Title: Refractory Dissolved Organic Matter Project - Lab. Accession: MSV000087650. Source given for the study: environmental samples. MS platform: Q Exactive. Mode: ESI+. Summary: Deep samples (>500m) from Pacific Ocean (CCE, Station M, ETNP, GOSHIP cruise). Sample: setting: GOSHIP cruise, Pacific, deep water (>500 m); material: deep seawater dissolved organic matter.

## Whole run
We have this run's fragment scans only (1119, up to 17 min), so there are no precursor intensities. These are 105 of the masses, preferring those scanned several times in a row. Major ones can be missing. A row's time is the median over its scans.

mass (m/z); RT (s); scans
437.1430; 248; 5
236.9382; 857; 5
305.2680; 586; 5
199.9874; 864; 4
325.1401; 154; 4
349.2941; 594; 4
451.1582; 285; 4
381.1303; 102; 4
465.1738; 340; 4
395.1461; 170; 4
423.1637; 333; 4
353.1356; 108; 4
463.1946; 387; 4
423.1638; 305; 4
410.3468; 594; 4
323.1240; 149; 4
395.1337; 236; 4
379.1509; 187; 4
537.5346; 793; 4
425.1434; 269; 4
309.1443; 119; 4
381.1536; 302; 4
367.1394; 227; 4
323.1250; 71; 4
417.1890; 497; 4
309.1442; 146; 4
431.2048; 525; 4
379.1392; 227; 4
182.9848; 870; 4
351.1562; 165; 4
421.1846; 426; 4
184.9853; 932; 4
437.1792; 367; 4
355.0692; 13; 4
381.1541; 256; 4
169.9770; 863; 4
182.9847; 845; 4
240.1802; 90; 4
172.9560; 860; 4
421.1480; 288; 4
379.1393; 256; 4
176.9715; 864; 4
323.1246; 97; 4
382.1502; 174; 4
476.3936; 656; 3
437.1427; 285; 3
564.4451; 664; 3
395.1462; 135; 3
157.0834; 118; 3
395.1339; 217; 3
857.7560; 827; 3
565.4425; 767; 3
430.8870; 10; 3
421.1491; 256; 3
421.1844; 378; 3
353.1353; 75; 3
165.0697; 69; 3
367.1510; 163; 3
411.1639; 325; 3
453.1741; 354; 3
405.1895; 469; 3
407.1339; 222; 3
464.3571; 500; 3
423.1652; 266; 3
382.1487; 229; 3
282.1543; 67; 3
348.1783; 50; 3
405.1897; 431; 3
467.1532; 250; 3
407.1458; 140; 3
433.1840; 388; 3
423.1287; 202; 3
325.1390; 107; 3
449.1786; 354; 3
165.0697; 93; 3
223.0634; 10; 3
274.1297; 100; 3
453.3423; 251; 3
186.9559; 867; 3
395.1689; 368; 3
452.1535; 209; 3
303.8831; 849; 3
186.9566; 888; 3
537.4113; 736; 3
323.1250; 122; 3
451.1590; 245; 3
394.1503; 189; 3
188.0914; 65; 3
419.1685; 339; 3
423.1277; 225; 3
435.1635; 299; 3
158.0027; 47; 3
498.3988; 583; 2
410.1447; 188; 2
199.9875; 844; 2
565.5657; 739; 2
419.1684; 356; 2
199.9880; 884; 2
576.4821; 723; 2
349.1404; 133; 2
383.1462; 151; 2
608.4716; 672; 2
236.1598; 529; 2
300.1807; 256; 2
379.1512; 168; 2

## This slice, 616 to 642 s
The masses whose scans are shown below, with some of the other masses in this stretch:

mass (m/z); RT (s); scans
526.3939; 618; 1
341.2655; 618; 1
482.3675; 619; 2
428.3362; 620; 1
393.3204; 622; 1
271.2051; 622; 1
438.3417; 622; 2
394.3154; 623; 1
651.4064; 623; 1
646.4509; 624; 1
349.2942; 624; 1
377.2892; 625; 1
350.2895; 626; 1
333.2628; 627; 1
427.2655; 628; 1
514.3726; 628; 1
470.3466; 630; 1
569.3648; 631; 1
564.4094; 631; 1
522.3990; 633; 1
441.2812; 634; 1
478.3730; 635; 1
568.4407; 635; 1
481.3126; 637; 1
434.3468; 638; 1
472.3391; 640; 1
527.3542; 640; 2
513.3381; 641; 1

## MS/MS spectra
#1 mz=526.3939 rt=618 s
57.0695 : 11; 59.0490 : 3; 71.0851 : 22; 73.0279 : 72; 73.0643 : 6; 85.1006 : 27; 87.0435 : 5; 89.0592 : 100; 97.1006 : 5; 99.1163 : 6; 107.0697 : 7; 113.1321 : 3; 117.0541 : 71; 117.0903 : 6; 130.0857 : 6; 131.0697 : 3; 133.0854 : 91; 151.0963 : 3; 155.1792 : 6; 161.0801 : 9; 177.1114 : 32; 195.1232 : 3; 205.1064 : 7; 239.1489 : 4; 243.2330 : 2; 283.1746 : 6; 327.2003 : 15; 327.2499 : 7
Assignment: Ion C26H56NO9+, likely [M+NH4]+ of C26H52O9; structure open. Confidence 0.92. Likely class: Carboxylic acids and derivatives.
Possible structures for C26H52O9 [M+NH4]+ (probability):
  CCCCCCCCCCCOCCOCCOCCOCCOCCOCCOCCOC=O (in silico) (0.09)
  CCCCCCCCCCCC(=O)OCCOCCOCCOCCOCCOCCOCCO (0.06)
  not listed (0.85)
Peaks:
  57.0695 C4H9+
  71.0851 C5H11+
  73.0279 C3H5O2+
  73.0643 C4H9O+
  85.1006 C6H13+
  87.0435 C4H7O2+
  89.0592 C4H9O2+
  97.1006 C7H13+
  99.1163 C7H15+
  107.0697 C4H11O3+
  117.0541 C5H9O3+
  117.0903 C6H13O2+
  133.0854 C6H13O3+
  155.1792 C11H23+
  161.0801 C7H13O4+
  177.1114 C8H17O4+
  205.1064 C9H17O5+
  239.1489 C10H23O6+
  283.1746 C12H27O7+
  327.2003 C14H31O8+

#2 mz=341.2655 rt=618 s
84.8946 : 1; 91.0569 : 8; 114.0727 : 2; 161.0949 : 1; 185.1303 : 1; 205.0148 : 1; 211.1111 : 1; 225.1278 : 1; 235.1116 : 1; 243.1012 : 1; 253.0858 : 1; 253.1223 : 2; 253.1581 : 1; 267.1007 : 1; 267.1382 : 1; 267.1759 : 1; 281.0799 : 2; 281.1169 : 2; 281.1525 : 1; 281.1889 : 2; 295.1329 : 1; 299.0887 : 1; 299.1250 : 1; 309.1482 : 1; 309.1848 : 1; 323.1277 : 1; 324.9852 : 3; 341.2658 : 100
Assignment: Composition C18H38NaO4+; not identified further. Another ion of the same compound would help confirm this.

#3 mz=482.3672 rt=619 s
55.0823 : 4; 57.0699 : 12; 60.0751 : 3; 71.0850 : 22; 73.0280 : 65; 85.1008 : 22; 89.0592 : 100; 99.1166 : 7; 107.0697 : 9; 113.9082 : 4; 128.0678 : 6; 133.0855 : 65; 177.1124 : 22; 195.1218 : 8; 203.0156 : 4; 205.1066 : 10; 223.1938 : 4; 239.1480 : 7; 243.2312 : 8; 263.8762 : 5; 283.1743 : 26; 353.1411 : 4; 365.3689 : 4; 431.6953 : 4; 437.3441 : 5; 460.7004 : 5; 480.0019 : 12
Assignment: Ion C24H52NO8+, likely [M+NH4]+ of C24H48O8; structure open. Confidence 0.93. Likely class: Carboxylic acids and derivatives.
Possible structures for C24H48O8 [M+NH4]+ (probability):
  CCCCCCCCCCCOCCOCCOCCOCCOCCOCCOC=O (in silico) (0.06)
  CCCCCCCCCCCC(=O)OCCOCCOCCOCCOCCOCCO (0.04)
  not listed (0.90)
Peaks:
  57.0699 C4H9+
  71.0850 C5H11+
  73.0280 C3H5O2+
  85.1008 C6H13+
  89.0592 C4H9O2+
  99.1166 C7H15+
  107.0697 C4H11O3+
  133.0855 C6H13O3+
  195.1218 C8H19O5+
  205.1066 C9H17O5+
  239.1480 C10H23O6+
  243.2312 C15H31O2+
  283.1743 C12H27O7+
  437.3441 C23H49O7+

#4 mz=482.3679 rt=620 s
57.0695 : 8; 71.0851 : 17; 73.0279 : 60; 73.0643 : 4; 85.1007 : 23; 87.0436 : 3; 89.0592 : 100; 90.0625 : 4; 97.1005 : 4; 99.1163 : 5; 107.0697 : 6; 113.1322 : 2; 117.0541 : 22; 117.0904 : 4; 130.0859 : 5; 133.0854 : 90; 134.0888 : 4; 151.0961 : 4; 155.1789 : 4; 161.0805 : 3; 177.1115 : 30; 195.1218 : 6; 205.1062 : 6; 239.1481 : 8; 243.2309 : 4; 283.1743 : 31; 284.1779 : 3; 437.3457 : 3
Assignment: Ion C24H52NO8+, likely [M+NH4]+ of C24H48O8; structure open. Confidence 0.82. Likely class: Carboxylic acids and derivatives.
Peaks:
  57.0695 C4H9+
  71.0851 C5H11+
  73.0279 C3H5O2+
  85.1007 C6H13+
  89.0592 C4H9O2+
  99.1163 C7H15+
  107.0697 C4H11O3+
  117.0541 C5H9O3+
  117.0904 C6H13O2+
  133.0854 C6H13O3+
  151.0961 C6H15O4+
  155.1789 C11H23+
  177.1115 C8H17O4+
  195.1218 C8H19O5+
  205.1062 C9H17O5+
  239.1481 C10H23O6+
  243.2309 C15H31O2+
  283.1743 C12H27O7+

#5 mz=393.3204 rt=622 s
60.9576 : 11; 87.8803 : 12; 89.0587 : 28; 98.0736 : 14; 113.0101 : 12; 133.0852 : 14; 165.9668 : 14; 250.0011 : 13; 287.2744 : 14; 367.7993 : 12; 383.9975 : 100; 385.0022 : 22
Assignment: Composition C21H45O6+; not identified further. This scan alone may not settle the call.

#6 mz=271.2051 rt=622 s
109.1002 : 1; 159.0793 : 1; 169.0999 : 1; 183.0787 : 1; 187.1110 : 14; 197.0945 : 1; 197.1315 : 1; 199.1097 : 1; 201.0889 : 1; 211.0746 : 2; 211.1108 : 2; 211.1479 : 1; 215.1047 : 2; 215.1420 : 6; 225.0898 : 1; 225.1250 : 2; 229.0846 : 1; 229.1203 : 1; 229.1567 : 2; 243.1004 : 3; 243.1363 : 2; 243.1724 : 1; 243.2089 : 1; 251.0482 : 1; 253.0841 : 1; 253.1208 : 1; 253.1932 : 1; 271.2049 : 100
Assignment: Composition C19H27O+; not identified further. Confidence 0.92.
Peaks:
  109.1002 C8H13+
  159.0793 C11H11O+
  169.0999 C13H13+
  187.1110 C13H15O+
  197.1315 C15H17+
  211.1479 C16H19+
  215.1420 C15H19O+
  243.1724 C17H23O+
  243.2089 C18H27+
  253.1932 C19H25+
  271.2049 C19H27O+ (precursor)

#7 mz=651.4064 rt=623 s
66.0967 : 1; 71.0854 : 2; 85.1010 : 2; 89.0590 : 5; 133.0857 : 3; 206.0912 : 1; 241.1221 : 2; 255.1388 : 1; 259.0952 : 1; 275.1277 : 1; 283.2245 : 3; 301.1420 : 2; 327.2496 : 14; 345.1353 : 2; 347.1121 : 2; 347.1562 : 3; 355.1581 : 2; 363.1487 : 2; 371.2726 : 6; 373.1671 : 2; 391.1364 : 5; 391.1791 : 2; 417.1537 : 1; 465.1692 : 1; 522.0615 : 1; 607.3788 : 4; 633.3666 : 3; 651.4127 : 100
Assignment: Fragments with one fitting formula: 133.0857 C6H13O3+, 89.0590 C4H9O2+, 85.1010 C6H13+, 71.0854 C5H11+.

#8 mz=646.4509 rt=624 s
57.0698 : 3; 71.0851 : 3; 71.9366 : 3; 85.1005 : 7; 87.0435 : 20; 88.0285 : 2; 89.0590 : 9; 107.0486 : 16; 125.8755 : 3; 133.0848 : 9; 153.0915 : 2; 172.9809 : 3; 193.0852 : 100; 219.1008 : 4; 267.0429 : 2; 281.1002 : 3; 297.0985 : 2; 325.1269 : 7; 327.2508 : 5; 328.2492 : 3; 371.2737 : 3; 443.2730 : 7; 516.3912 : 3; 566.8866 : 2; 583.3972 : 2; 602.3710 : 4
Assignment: Fragments with one fitting formula: 107.0486 C7H7O+, 89.0590 C4H9O2+, 87.0435 C4H7O2+, 85.1005 C6H13+.

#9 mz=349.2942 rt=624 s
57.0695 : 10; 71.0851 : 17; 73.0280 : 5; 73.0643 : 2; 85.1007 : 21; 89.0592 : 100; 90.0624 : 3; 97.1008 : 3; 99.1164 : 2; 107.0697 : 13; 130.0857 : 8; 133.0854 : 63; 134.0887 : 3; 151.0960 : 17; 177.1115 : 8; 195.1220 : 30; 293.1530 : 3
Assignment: Ion C19H41O5+, likely [M+H]+ of C19H40O5; structure open. Confidence 0.98. Likely class: Organooxygen compounds.
Peaks:
  57.0695 C4H9+
  71.0851 C5H11+
  73.0280 C3H5O2+
  85.1007 C6H13+
  107.0697 C4H11O3+
  151.0960 C6H15O4+
  195.1220 C8H19O5+

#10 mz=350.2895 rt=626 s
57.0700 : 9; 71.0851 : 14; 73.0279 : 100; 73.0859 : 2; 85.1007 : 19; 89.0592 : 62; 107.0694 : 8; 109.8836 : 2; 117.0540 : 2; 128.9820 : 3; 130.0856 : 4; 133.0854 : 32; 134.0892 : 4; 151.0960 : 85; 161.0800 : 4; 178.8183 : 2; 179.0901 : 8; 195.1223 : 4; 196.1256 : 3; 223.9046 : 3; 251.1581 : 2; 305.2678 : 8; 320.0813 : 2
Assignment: Ion C18H40NO5+, likely [M+NH4]+ of C18H36O5; structure open. Confidence 0.85. Likely class: Carboxylic acids and derivatives.
Possible structures for C18H36O5 [M+NH4]+ (probability):
  CCCCCCCCCCCOCCOCCOCCOC=O (in silico) (0.19)
  not listed (0.81)
Peaks:
  57.0700 C4H9+
  71.0851 C5H11+
  73.0279 C3H5O2+
  85.1007 C6H13+
  107.0694 C4H11O3+
  151.0960 C6H15O4+
  161.0800 C7H13O4+
  179.0901 C7H15O5+
  305.2678 C17H37O4+

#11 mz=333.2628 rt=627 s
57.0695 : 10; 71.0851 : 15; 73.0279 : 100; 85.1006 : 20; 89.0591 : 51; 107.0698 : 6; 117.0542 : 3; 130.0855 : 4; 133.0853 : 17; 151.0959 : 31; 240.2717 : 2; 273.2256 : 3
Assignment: Comes out with scan 10, and together they fit one molecule, C18H36O5, as [M+NH4]+ there and [M+H]+ here. So this ion is probably C18H37O5+.
Possible structures (probability):
  2-[2-[2-[2-[(E)-dec-1-enoxy]ethoxy]ethoxy]ethoxy]ethanol, CCCCCCCCC=COCCOCCOCCOCCO as [M+H]+ (0.17)
  3,6,9,12,15-Pentaoxatricosan-1-ol, CCCCCCCCOCCOCCOCCOCCOCCO as [M+H-H2O]+ (0.13)
  not listed (0.70)
Peaks:
  57.0695 C4H9+
  71.0851 C5H11+
  73.0279 C3H5O2+
  85.1006 C6H13+
  107.0698 C4H11O3+
  151.0959 C6H15O4+

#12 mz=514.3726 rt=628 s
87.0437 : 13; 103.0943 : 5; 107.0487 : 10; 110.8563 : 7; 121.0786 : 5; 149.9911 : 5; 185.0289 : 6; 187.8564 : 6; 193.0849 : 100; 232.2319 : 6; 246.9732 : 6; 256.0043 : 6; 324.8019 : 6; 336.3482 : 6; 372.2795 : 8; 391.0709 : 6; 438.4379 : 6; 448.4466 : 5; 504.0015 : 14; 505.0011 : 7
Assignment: Best ion formula, uncertain: C28H52NO7+. Confidence 0.69.
Peaks:
  87.0437 C4H7O2+
  107.0487 C7H7O+
  193.0849 C11H13O3+

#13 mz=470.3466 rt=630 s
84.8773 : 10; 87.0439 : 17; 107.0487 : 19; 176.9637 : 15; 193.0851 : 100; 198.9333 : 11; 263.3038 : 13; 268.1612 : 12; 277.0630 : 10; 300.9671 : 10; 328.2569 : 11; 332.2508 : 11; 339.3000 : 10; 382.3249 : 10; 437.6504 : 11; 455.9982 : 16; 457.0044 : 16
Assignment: Best ion formula, uncertain: C26H48NO6+.

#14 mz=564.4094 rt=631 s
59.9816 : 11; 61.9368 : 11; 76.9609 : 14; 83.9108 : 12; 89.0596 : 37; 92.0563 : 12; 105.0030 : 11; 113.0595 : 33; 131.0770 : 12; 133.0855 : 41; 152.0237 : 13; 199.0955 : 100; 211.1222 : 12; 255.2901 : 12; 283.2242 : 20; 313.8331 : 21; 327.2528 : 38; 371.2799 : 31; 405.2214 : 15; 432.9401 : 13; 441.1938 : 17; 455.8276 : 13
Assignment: Fragments with one fitting formula: 133.0855 C6H13O3+, 113.0595 C6H9O2+, 89.0596 C4H9O2+.

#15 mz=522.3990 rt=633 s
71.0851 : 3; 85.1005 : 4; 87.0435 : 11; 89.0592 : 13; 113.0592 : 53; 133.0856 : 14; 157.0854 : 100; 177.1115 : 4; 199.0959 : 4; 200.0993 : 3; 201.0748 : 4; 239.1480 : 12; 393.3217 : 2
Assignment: Ranked ion formulas (unconfirmed): C27H56NO8+ 0.74. If right, neutral C27H52O8, [M+NH4]+. Under C27H56NO8+: assigned product ions: 239.1480 C10H23O6+, 201.0748 C9H13O5+, 157.0854 C8H13O3+, 113.0592 C6H9O2+, 87.0435 C4H7O2+, 85.1005 C6H13+.

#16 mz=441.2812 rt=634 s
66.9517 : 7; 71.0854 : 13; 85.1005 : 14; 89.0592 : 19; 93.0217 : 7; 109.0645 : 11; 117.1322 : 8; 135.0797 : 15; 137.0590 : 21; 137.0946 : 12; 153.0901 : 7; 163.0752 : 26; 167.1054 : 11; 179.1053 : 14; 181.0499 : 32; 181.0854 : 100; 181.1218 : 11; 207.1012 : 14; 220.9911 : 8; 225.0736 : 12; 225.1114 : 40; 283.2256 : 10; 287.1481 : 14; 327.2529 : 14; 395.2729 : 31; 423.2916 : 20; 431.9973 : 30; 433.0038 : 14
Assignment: Fragments with one fitting formula: 135.0797 C9H11O+, 109.0645 C7H9O+, 89.0592 C4H9O2+, 85.1005 C6H13+, 71.0854 C5H11+.

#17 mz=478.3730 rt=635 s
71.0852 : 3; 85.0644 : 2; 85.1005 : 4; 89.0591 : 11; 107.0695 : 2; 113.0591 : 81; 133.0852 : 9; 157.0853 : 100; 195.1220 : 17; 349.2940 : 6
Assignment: Best ion formula, uncertain: C25H52NO7+. Confidence 0.55.
Peaks:
  113.0591 C6H9O2+
  157.0853 C8H13O3+
  195.1220 C8H19O5+
  349.2940 C19H41O5+

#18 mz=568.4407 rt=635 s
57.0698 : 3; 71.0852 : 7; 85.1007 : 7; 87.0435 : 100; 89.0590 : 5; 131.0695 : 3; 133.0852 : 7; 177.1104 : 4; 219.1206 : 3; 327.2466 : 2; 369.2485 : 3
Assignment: Tentatively CCCCCCCCCCCCCOCCOCCOCCOCCOCCOCCOCCOC(C)=O or a related isomer (C29H58O9, [M+NH4]+). Confidence 0.67. Likely class: Carboxylic acids and derivatives.
Peaks:
  71.0852 C5H11+
  85.1007 C6H13+
  87.0435 C4H7O2+
  89.0590 C4H9O2+
  133.0852 C6H13O3+

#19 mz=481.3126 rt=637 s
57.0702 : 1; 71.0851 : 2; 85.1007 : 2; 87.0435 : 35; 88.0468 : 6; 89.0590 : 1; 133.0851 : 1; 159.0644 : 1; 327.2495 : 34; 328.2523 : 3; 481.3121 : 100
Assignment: Ranked ion formulas (unconfirmed): C25H46NaO7+ 0.53. If right, neutral C25H46O7, [M+Na]+. Under C25H46NaO7+: fragment formulas: 327.2495 C17H36NaO4+, 159.0644 C7H11O4+, 87.0435 C4H7O2+, 85.1007 C6H13+, 71.0851 C5H11+.

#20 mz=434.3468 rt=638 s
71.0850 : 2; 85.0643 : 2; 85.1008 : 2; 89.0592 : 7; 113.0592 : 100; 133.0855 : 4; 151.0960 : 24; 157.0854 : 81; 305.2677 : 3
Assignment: The ion is best explained as C23H48NO6+.
Peaks:
  113.0592 C6H9O2+
  151.0960 C6H15O4+
  157.0854 C8H13O3+

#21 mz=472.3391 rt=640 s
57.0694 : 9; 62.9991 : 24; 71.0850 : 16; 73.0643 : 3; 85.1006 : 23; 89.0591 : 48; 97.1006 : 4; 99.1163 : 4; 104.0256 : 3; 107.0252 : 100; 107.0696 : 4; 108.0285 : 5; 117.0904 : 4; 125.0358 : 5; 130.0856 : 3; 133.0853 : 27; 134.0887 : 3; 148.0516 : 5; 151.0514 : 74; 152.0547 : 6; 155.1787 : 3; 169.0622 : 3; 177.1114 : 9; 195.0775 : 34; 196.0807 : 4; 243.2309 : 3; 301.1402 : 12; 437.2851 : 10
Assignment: Fragments with one fitting formula: 133.0853 C6H13O3+, 89.0591 C4H9O2+, 85.1006 C6H13+, 71.0850 C5H11+, 57.0694 C4H9+.

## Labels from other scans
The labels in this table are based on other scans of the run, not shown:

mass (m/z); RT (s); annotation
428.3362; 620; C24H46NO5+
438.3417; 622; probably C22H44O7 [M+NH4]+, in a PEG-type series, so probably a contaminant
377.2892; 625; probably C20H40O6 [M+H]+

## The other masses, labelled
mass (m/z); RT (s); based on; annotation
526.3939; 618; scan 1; probably C26H52O9 [M+NH4]+, in a PEG-type series, so probably a contaminant
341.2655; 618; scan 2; probably C18H38NaO4+
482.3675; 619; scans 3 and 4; probably C24H48O8 [M+NH4]+, in a PEG-type series, so probably a contaminant
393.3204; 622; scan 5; probably C21H45O6+
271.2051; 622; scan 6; C19H27O+
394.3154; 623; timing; probably [M+NH4]+ of the molecule that gives 377.2892 (C20H40O6)
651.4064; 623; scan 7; no label
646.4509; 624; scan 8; no label
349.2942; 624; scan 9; probably C19H40O5 [M+H]+
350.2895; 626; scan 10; probably C18H36O5 [M+NH4]+, in a PEG-type series, so probably a contaminant
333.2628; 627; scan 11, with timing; probably [M+H]+ of the molecule that gives 350.2895 (C18H36O5), in a PEG-type series, so probably a contaminant
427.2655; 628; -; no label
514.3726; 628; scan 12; tentatively C28H52NO7+
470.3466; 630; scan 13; tentatively C26H48NO6+
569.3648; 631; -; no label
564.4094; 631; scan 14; no label
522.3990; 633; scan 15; no label
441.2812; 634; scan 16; no label
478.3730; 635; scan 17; tentatively C25H52NO7+
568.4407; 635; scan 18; tentatively CCCCCCCCCCCCCOCCOCCOCCOCCOCCOCCOCCOC(C)=O or an isomer, C29H58O9 [M+NH4]+, usually a lab contaminant
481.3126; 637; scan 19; no label
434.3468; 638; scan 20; C23H48NO6+
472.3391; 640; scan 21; no label
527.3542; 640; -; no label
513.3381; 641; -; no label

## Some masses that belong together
- At 625 s, 2 masses probably come from one molecule, C20H40O6: 377.2892 [M+H]+ and 394.3154 [M+NH4]+.
- At 626 s, 2 masses probably come from one molecule, C18H36O5, in a PEG-type series, so probably a contaminant: 350.2895 [M+NH4]+ and 333.2628 [M+H]+.